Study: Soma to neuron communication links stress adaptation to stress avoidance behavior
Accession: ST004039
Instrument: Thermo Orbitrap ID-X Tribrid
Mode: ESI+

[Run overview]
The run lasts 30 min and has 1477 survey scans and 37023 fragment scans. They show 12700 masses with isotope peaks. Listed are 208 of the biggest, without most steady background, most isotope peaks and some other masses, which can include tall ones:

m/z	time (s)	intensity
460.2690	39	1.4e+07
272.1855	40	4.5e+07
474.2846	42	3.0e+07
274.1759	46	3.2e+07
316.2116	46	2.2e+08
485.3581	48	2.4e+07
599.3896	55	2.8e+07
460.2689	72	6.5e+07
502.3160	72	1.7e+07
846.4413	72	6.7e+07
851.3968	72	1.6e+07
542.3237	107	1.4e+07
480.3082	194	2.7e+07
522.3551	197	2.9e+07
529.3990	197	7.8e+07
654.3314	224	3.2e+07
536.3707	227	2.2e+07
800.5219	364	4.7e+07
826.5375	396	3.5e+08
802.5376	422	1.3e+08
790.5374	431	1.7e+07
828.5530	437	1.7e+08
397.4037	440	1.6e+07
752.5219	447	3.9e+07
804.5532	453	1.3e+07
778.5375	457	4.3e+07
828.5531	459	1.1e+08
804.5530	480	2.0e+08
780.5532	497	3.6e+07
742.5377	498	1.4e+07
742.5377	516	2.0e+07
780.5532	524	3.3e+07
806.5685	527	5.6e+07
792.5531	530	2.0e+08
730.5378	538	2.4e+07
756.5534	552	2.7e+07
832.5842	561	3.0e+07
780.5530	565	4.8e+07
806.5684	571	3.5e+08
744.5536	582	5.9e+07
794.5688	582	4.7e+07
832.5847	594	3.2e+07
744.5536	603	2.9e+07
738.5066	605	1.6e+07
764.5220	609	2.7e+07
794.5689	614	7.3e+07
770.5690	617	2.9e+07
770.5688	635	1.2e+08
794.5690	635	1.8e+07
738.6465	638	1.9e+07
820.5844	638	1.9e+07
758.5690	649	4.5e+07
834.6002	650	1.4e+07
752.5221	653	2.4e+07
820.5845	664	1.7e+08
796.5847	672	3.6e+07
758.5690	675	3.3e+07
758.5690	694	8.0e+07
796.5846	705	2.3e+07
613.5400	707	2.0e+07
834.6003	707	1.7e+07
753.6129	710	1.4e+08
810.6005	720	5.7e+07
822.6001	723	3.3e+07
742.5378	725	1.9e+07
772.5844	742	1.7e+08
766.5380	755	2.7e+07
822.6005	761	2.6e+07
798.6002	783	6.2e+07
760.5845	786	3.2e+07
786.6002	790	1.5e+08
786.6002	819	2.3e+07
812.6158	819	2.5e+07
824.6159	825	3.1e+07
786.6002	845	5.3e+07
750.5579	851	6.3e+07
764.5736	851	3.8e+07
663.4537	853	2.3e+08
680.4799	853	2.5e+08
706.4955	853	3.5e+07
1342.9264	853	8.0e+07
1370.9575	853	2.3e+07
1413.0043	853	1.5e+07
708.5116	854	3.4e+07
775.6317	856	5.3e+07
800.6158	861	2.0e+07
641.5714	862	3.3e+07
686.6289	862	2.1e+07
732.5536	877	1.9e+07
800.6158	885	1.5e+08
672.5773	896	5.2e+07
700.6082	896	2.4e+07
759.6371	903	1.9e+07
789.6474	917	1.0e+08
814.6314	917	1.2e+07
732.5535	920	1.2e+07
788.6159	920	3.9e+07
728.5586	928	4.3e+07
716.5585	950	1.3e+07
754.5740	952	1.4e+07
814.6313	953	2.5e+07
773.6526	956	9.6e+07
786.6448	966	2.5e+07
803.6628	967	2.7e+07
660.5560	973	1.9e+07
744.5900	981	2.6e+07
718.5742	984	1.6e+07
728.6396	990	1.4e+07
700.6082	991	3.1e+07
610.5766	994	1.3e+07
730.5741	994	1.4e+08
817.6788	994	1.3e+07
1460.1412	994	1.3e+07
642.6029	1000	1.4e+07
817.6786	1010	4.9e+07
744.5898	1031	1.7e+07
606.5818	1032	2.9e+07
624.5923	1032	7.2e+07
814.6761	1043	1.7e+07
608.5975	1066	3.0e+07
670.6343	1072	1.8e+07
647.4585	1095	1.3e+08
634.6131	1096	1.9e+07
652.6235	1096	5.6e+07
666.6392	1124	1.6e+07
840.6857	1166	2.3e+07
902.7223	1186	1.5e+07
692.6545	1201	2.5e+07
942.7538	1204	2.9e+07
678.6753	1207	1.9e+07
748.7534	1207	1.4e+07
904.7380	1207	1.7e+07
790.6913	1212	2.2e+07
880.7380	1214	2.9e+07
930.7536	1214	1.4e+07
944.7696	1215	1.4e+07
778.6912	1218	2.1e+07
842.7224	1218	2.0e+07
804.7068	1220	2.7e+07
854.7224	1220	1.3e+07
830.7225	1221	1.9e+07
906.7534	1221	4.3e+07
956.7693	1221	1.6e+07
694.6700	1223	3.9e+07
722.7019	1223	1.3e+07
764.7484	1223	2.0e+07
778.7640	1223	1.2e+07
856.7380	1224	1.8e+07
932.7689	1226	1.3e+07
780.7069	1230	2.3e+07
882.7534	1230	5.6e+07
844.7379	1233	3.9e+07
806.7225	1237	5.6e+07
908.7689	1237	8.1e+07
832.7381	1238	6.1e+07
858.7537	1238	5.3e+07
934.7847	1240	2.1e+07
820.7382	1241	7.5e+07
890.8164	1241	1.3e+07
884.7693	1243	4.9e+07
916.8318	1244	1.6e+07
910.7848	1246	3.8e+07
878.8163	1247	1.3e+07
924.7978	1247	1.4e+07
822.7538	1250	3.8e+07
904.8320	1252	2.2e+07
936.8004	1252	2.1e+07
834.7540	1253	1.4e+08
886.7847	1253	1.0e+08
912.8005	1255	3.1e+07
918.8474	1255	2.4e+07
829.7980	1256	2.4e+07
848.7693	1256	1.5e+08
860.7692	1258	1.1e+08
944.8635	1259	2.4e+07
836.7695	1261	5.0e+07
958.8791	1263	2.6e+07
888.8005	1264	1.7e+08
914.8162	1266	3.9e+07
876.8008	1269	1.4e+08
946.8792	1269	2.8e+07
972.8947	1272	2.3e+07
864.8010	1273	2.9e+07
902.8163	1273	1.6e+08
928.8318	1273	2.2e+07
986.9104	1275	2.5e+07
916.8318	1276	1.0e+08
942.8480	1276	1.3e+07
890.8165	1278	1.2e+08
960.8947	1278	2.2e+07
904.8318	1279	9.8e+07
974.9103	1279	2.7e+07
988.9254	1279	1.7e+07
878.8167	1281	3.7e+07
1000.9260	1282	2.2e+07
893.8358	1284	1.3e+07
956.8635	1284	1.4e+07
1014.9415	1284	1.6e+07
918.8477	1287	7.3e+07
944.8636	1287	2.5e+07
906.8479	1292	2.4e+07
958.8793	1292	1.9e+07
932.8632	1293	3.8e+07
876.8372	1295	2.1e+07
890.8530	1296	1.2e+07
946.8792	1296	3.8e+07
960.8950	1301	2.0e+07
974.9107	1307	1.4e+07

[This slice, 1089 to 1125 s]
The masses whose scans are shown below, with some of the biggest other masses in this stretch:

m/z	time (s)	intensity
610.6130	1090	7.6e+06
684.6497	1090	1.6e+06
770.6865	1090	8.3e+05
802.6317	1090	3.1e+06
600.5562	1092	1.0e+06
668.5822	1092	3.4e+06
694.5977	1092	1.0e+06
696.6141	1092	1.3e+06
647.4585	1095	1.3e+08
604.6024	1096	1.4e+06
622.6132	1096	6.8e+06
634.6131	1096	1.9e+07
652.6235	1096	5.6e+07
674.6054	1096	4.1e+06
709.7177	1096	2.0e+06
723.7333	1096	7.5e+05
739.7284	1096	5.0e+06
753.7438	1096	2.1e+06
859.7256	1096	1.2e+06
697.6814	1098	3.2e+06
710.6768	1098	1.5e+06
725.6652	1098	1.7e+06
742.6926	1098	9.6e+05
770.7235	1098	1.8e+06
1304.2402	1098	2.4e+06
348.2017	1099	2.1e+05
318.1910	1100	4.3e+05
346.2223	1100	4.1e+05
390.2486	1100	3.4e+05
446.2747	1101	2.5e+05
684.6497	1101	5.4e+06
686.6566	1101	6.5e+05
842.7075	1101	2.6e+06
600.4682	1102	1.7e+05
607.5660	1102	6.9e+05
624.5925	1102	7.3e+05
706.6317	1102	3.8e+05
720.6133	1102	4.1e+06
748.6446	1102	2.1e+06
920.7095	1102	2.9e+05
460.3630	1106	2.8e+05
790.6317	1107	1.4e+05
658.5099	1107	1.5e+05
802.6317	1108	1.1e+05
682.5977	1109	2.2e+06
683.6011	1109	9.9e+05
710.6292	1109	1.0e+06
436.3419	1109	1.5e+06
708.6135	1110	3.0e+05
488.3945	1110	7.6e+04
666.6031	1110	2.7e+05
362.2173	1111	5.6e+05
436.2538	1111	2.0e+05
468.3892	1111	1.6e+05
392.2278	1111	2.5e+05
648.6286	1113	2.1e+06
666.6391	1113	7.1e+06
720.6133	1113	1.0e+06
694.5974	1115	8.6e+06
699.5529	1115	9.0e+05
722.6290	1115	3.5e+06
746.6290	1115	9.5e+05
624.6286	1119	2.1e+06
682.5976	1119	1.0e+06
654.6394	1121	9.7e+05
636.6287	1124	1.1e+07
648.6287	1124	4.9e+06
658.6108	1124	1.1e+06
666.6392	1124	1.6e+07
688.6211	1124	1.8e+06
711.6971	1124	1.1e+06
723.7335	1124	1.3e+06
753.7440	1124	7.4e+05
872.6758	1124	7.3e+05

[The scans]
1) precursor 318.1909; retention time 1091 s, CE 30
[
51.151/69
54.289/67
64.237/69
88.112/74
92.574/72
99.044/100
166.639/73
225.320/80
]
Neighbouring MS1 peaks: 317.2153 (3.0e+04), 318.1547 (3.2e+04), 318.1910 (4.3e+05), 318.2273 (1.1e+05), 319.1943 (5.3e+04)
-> Tentative composition C15H28NO6+. This scan alone may not settle the call. Some main peaks are unassigned, so the spectrum may be mixed.

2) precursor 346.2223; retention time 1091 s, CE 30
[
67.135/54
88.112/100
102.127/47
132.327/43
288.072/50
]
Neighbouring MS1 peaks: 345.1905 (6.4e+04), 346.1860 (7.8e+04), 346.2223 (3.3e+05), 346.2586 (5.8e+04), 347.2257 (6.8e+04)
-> Tentative composition C17H32NO6+. This scan alone may not settle the call. Some main peaks are unassigned, so the spectrum may be mixed.

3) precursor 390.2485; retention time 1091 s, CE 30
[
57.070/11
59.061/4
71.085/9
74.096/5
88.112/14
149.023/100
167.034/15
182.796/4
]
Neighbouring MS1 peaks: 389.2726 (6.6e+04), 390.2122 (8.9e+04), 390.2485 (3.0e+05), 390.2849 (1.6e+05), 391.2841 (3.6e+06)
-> Small ions: 88.112 C5H14N+, 71.085 C5H11+, 57.070 C4H9+.

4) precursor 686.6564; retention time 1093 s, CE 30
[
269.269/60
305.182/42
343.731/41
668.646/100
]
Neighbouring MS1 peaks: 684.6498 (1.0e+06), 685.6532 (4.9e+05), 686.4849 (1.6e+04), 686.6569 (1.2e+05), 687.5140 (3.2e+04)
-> Tentative composition C42H86NO5+. The selected precursor is its M+2 isotope peak.

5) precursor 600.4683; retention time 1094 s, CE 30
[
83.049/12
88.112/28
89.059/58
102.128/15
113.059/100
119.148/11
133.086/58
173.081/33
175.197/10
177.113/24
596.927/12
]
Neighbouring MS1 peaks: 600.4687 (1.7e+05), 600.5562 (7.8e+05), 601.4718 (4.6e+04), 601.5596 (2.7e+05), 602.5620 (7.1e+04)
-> Tentative composition C30H66NO10+. The spectrum may be mixed.
Peaks:
- m/z 177.113 C8H17O4+
- m/z 173.081 C8H13O4+
- m/z 133.086 C6H13O3+
- m/z 113.059 C6H9O2+
- m/z 89.059 C4H9O2+
- m/z 83.049 C5H7O+

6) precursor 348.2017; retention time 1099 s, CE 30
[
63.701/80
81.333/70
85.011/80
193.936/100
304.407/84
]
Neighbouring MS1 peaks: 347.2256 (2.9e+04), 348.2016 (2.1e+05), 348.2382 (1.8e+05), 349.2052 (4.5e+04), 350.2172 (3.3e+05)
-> Tentative composition C16H30NO7+. This ion alone may not settle the call. Some main peaks are unassigned, so the spectrum may be mixed.

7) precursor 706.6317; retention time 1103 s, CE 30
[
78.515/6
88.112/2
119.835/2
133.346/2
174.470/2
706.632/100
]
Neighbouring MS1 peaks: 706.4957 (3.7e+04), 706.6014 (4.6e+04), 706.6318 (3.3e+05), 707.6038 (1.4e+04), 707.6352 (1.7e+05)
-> The ion is C42H85NNaO5+. This ion alone may not settle the call.

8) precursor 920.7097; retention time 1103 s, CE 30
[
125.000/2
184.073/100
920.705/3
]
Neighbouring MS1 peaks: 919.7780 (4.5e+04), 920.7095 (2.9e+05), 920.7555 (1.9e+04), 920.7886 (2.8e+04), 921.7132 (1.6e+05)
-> Ion C54H99NO8P+, likely [M+H]+ of C54H98NO8P; structure open. Class: Glycerophospholipids.
Peaks:
- m/z 920.705 C54H99NO8P+ precursor
- m/z 184.073 C5H15NO4P+

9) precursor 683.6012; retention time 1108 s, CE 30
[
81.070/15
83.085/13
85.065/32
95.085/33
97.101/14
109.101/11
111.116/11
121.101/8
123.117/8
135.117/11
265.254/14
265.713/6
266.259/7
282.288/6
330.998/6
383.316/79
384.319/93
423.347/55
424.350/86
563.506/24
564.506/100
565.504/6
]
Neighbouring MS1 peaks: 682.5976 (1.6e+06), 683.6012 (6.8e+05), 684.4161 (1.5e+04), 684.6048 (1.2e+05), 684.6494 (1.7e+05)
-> The ion is C41H80NO6+. Class: Glycerolipids. The selected precursor is its M+1 isotope peak.

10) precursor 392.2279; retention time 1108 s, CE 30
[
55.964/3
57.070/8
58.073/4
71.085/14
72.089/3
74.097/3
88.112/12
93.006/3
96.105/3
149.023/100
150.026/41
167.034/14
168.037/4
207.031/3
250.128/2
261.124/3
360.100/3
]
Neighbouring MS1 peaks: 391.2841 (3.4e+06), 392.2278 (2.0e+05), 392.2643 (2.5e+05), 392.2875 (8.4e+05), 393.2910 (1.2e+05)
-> Tentative composition C18H34NO8+. This ion alone may not settle the call. The spectrum may be mixed.
Peaks:
- m/z 167.034 C8H7O4+
- m/z 149.023 C8H5O3+
- m/z 88.112 C5H14N+
- m/z 71.085 C5H11+
- m/z 57.070 C4H9+

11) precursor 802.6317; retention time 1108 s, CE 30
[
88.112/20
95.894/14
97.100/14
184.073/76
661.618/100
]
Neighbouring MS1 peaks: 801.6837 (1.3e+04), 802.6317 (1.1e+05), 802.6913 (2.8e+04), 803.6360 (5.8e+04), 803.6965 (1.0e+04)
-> Tentative composition C45H89NO8P+.

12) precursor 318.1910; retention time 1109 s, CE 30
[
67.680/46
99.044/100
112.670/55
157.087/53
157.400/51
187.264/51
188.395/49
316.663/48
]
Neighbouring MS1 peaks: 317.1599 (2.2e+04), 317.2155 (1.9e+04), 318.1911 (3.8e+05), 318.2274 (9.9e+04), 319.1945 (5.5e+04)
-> The ion is C15H28NO6+. This scan alone may not settle the call. Some main peaks are unassigned, so the spectrum may be mixed.

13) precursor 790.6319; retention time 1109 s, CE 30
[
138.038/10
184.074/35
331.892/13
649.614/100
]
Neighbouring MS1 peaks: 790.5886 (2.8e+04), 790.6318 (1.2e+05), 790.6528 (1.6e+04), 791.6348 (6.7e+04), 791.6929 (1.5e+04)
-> The ion is C44H89NO8P+.

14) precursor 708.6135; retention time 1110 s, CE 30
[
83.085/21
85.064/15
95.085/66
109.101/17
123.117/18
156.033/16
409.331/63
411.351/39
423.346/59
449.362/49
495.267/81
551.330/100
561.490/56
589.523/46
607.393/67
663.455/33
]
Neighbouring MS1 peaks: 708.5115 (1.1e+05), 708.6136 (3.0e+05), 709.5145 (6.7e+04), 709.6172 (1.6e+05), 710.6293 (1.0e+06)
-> The ion is C43H82NO6+.

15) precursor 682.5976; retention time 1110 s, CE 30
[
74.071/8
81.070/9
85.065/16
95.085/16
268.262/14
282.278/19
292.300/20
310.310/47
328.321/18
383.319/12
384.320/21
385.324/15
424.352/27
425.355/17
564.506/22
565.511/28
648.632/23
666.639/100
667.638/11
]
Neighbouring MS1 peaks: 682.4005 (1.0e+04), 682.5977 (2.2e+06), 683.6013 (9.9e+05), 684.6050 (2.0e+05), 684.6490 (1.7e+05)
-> The ion is C41H80NO6+. This scan alone may not settle the call.

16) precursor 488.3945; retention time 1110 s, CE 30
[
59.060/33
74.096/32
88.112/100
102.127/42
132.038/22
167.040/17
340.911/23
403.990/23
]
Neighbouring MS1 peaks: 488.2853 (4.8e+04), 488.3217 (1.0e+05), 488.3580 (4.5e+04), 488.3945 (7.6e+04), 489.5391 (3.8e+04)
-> Small ions: 102.127 C6H16N+, 88.112 C5H14N+, 74.096 C4H12N+, 59.060 C2H7N2+. The spectrum may be mixed.

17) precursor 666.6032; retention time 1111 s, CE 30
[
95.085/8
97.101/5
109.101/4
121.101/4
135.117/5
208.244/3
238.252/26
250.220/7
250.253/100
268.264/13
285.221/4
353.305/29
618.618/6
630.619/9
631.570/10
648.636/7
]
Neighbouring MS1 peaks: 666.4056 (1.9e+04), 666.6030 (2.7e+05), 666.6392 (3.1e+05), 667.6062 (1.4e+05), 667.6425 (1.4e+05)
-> Tentative composition C41H80NO5+. The spectrum may be mixed.
Candidates for C41H79NO5 [M+H]+, with the chance of each:
- 7% CCCCCCCCCCCCC=CC(O)C(CO)NC(=O)CCCCCCCCCCCOC(=O)CCCCCCCCCCC (in silico)
- 3% CCCCCCCCCCCCC=CC(O)C(CO)NC(=O)CCCCCCCCCCCCCOC(=O)CCCCCCCCC (in silico)
- 90% something else
Peaks:
- m/z 353.305 C22H41O3+
- m/z 268.264 C17H34NO+
- m/z 250.253 C17H32N+
- m/z 238.252 C16H32N+
- m/z 135.117 C10H15+
- m/z 97.101 C7H13+
- m/z 95.085 C7H11+

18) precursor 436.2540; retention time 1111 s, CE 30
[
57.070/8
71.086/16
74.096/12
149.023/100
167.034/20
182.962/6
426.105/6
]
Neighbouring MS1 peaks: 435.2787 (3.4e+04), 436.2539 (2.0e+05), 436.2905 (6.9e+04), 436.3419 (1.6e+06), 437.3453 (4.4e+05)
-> Small ions: 74.096 C4H12N+, 71.086 C5H11+, 57.070 C4H9+. The spectrum may be mixed.

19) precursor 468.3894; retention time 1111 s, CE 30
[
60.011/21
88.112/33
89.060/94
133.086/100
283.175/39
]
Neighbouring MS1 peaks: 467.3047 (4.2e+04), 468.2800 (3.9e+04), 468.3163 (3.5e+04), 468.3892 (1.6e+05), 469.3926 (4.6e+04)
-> Tentative composition C24H54NO7+.
Peaks:
- m/z 283.175 C12H27O7+

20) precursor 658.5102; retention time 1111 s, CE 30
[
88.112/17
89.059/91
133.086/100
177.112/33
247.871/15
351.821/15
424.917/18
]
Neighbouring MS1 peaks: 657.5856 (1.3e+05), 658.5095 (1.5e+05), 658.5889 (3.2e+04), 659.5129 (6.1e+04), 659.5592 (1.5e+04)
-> Tentative composition C33H72NO11+. Class: Organooxygen compounds.
Candidates for C33H68O11 [M+NH4]+, with the chance of each:
- 16% C13-Alcohol-10-ethoxylate, CCCCCCCCCCCCCOCCOCCOCCOCCOCCOCCOCCOCCOCCOCCO
- 84% something else
Peaks:
- m/z 177.112 C8H17O4+
- m/z 133.086 C6H13O3+
- m/z 89.059 C4H9O2+

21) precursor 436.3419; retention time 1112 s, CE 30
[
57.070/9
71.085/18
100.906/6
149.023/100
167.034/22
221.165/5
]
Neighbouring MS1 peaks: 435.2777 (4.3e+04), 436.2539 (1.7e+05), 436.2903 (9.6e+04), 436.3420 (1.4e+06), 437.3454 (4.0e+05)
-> Ion C26H46NO4+, likely [M+NH4]+ of C26H42O4; structure open. Class: Benzene and substituted derivatives.
Candidates for C26H42O4 [M+NH4]+, with the chance of each:
- 11% Dinonyl phthalate, CCCCCCCCCOC(=O)c1ccccc1C(=O)OCCCCCCCCC
- 5% Octyl decyl phthalate, CCCCCCCCCCOC(=O)c1ccccc1C(=O)OCCCCCCCC
- 4% 1-O-heptyl 2-O-undecyl benzene-1,2-dicarboxylate, CCCCCCCCCCCOC(=O)c1ccccc1C(=O)OCCCCCCC
- 3% bis(2-ethylheptyl) benzene-1,2-dicarboxylate, CCCCCC(CC)COC(=O)c1ccccc1C(=O)OCC(CC)CCCCC
- 77% something else
Peaks:
- m/z 167.034 C8H7O4+
- m/z 149.023 C8H5O3+
- m/z 71.085 C5H11+
- m/z 57.070 C4H9+

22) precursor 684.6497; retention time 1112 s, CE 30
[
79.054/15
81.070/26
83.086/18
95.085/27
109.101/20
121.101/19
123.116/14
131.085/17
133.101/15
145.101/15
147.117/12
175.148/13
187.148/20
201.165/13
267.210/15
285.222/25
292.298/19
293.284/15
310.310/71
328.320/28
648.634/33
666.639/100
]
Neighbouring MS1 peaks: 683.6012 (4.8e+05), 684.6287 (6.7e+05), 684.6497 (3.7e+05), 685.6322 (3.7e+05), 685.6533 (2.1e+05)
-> Tentatively the lipid Cer 42:0;O4 (C42H85NO5, [M+H]+). The spectrum may be mixed.
Peaks:
- m/z 666.639 C42H84NO4+ (H2O lost)
- m/z 328.320 C20H42NO2+
- m/z 310.310 C20H40NO+
- m/z 293.284 C20H37O+
- m/z 292.298 C20H38N+
- m/z 267.210 C20H27+
- m/z 187.148 C14H19+
- m/z 175.148 C13H19+
- m/z 147.117 C11H15+
- m/z 145.101 C11H13+
- m/z 133.101 C10H13+
- m/z 131.085 C10H11+
- m/z 123.116 C9H15+
- m/z 121.101 C9H13+
- m/z 109.101 C8H13+
- m/z 95.085 C7H11+
- m/z 83.086 C6H11+
- m/z 81.070 C6H9+
- m/z 79.054 C6H7+

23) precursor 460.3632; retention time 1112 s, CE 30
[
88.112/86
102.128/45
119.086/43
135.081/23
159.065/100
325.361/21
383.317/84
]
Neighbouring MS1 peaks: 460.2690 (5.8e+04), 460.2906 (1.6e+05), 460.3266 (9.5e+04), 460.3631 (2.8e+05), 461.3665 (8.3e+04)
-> The ion is C25H50NO6+.
Peaks:
- m/z 159.065 C7H11O4+
- m/z 135.081 C9H11O+
- m/z 119.086 C9H11+

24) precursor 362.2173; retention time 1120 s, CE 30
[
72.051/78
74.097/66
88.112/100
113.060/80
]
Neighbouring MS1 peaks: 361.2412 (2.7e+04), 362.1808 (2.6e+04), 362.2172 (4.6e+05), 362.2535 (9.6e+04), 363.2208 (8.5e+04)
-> Tentative composition C17H32NO7+.
Peaks:
- m/z 113.060 C6H9O2+
- m/z 88.112 C5H14N+
- m/z 74.097 C4H12N+

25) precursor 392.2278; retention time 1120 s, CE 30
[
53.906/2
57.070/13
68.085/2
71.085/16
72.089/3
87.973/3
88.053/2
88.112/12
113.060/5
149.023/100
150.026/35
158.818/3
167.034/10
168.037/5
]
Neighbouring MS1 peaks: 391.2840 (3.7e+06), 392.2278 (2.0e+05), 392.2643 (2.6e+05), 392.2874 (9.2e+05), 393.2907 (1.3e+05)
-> Tentative composition C18H34NO8+. This ion alone may not settle the call. The spectrum may be mixed.
Peaks:
- m/z 167.034 C8H7O4+
- m/z 149.023 C8H5O3+
- m/z 113.060 C6H9O2+
- m/z 88.112 C5H14N+
- m/z 71.085 C5H11+
- m/z 57.070 C4H9+

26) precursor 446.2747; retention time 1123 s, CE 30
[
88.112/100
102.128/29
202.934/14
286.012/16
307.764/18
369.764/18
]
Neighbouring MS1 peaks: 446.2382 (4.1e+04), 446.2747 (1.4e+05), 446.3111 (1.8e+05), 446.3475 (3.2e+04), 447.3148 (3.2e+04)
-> Formula candidates: C22H40NO8+ 0.39. Small ions: 102.128 C6H16N+, 88.112 C5H14N+. The spectrum may be mixed.

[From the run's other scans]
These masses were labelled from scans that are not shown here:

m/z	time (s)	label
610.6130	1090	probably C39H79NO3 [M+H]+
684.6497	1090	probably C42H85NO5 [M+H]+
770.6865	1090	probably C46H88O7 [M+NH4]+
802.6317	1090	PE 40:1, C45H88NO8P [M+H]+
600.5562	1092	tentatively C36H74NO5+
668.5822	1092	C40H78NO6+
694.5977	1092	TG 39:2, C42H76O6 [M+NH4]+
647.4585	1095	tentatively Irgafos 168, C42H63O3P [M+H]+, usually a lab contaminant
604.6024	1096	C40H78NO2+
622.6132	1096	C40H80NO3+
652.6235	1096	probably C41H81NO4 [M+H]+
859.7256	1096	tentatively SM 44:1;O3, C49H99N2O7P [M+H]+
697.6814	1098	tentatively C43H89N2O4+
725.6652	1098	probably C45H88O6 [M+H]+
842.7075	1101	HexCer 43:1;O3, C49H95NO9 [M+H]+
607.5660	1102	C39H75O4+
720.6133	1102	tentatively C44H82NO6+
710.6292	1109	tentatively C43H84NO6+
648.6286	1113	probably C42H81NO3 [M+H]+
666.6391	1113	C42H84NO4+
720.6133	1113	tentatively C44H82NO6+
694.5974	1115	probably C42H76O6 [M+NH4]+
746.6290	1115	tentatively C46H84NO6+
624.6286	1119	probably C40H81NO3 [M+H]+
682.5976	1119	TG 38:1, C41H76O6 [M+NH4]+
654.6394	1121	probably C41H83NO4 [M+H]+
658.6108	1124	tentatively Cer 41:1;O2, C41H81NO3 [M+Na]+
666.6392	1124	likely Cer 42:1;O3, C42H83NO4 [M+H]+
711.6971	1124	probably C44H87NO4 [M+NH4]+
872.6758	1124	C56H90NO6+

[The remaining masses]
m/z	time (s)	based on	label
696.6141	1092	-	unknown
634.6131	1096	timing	probably [M+H-H2O]+ of the molecule that gives 652.6235 (C41H81NO4)
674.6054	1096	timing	probably [M+Na]+ of the molecule that gives 652.6235 (C41H81NO4)
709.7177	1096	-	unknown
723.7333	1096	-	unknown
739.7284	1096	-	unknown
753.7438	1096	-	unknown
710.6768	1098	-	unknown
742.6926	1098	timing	probably [M+NH4]+ of the molecule that gives 725.6652 (C45H88O6)
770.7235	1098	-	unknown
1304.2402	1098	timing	probably [2M+H]+ of the molecule that gives 652.6235 (C41H81NO4)
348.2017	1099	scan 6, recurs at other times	tentatively C16H30NO7+ (the spectrum may be mixed) (perhaps background, or a peak's tail)
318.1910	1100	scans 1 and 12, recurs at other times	tentatively C15H28NO6+ (the spectrum may be mixed) (perhaps background, or a peak's tail)
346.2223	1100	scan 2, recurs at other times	tentatively C17H32NO6+ (the spectrum may be mixed) (perhaps background, or a peak's tail)
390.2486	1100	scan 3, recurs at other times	unknown (perhaps background, or a peak's tail)
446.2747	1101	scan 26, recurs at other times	unknown (perhaps background, or a peak's tail)
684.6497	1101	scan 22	tentatively Cer 42:0;O4, C42H85NO5 [M+H]+ (the spectrum may be mixed)
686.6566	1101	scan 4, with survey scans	probably an isotope peak of 684.6497
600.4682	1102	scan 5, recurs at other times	tentatively C30H66NO10+ (the spectrum may be mixed) (perhaps background, or a peak's tail)
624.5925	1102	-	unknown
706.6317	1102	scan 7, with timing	probably [M+Na]+ of the molecule that gives 684.6497 (tentatively Cer 42:0;O4)
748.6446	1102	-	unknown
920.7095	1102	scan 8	probably C54H98NO8P [M+H]+
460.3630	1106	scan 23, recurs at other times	C25H50NO6+ (perhaps background, or a peak's tail)
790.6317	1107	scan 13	probably C44H89NO8P+
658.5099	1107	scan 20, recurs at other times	tentatively C33H72NO11+ (perhaps background, or a peak's tail)
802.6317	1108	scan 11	tentatively C45H89NO8P+
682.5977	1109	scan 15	probably C41H80NO6+
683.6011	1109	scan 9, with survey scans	probably an isotope peak of 682.5977
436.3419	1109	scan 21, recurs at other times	probably C26H42O4 [M+NH4]+ (perhaps background, or a peak's tail)
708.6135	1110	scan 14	probably C43H82NO6+
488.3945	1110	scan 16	unknown
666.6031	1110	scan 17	tentatively C41H80NO5+ (the spectrum may be mixed)
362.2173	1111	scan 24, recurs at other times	tentatively C17H32NO7+ (perhaps background, or a peak's tail)
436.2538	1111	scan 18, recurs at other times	unknown (perhaps background, or a peak's tail)
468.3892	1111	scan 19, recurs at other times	tentatively C24H54NO7+ (perhaps background, or a peak's tail)
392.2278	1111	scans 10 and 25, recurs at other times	tentatively C18H34NO8+ (the spectrum may be mixed) (perhaps background, or a peak's tail)
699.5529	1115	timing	probably [M+Na]+ of the molecule that gives 694.5974 (C42H76O6)
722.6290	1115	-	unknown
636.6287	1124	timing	probably [M+H]+ of the molecule that gives 658.6108 (tentatively Cer 41:1;O2)
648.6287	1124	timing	probably [M+H-H2O]+ of the molecule that gives 666.6392 (likely Cer 42:1;O3)
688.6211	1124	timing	probably [M+Na]+ of the molecule that gives 666.6392 (likely Cer 42:1;O3)
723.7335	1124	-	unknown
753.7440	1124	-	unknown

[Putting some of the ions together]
- At 1096 s, 4 masses probably come from one molecule, C41H81NO4: 652.6235 [M+H]+, 674.6054 [M+Na]+, 634.6131 [M+H-H2O]+ and 1304.2402 [2M+H]+.
- At 1098 s, 2 masses probably come from one molecule, C45H88O6: 725.6652 [M+H]+ and 742.6926 [M+NH4]+.
- At 1101 s, 2 masses probably come from one molecule, tentatively Cer 42:0;O4 (C42H85NO5): 684.6497 [M+H]+ and 706.6317 [M+Na]+.
- At 1115 s, 2 masses probably come from one molecule, C42H76O6: 694.5974 [M+NH4]+ and 699.5529 [M+Na]+.
- At 1124 s, 3 masses probably come from one molecule, likely Cer 42:1;O3 (C42H83NO4): 666.6392 [M+H]+, 688.6211 [M+Na]+ and 648.6287 [M+H-H2O]+.
- At 1124 s, 2 masses probably come from one molecule, tentatively Cer 41:1;O2 (C41H81NO3): 658.6108 [M+Na]+ and 636.6287 [M+H]+.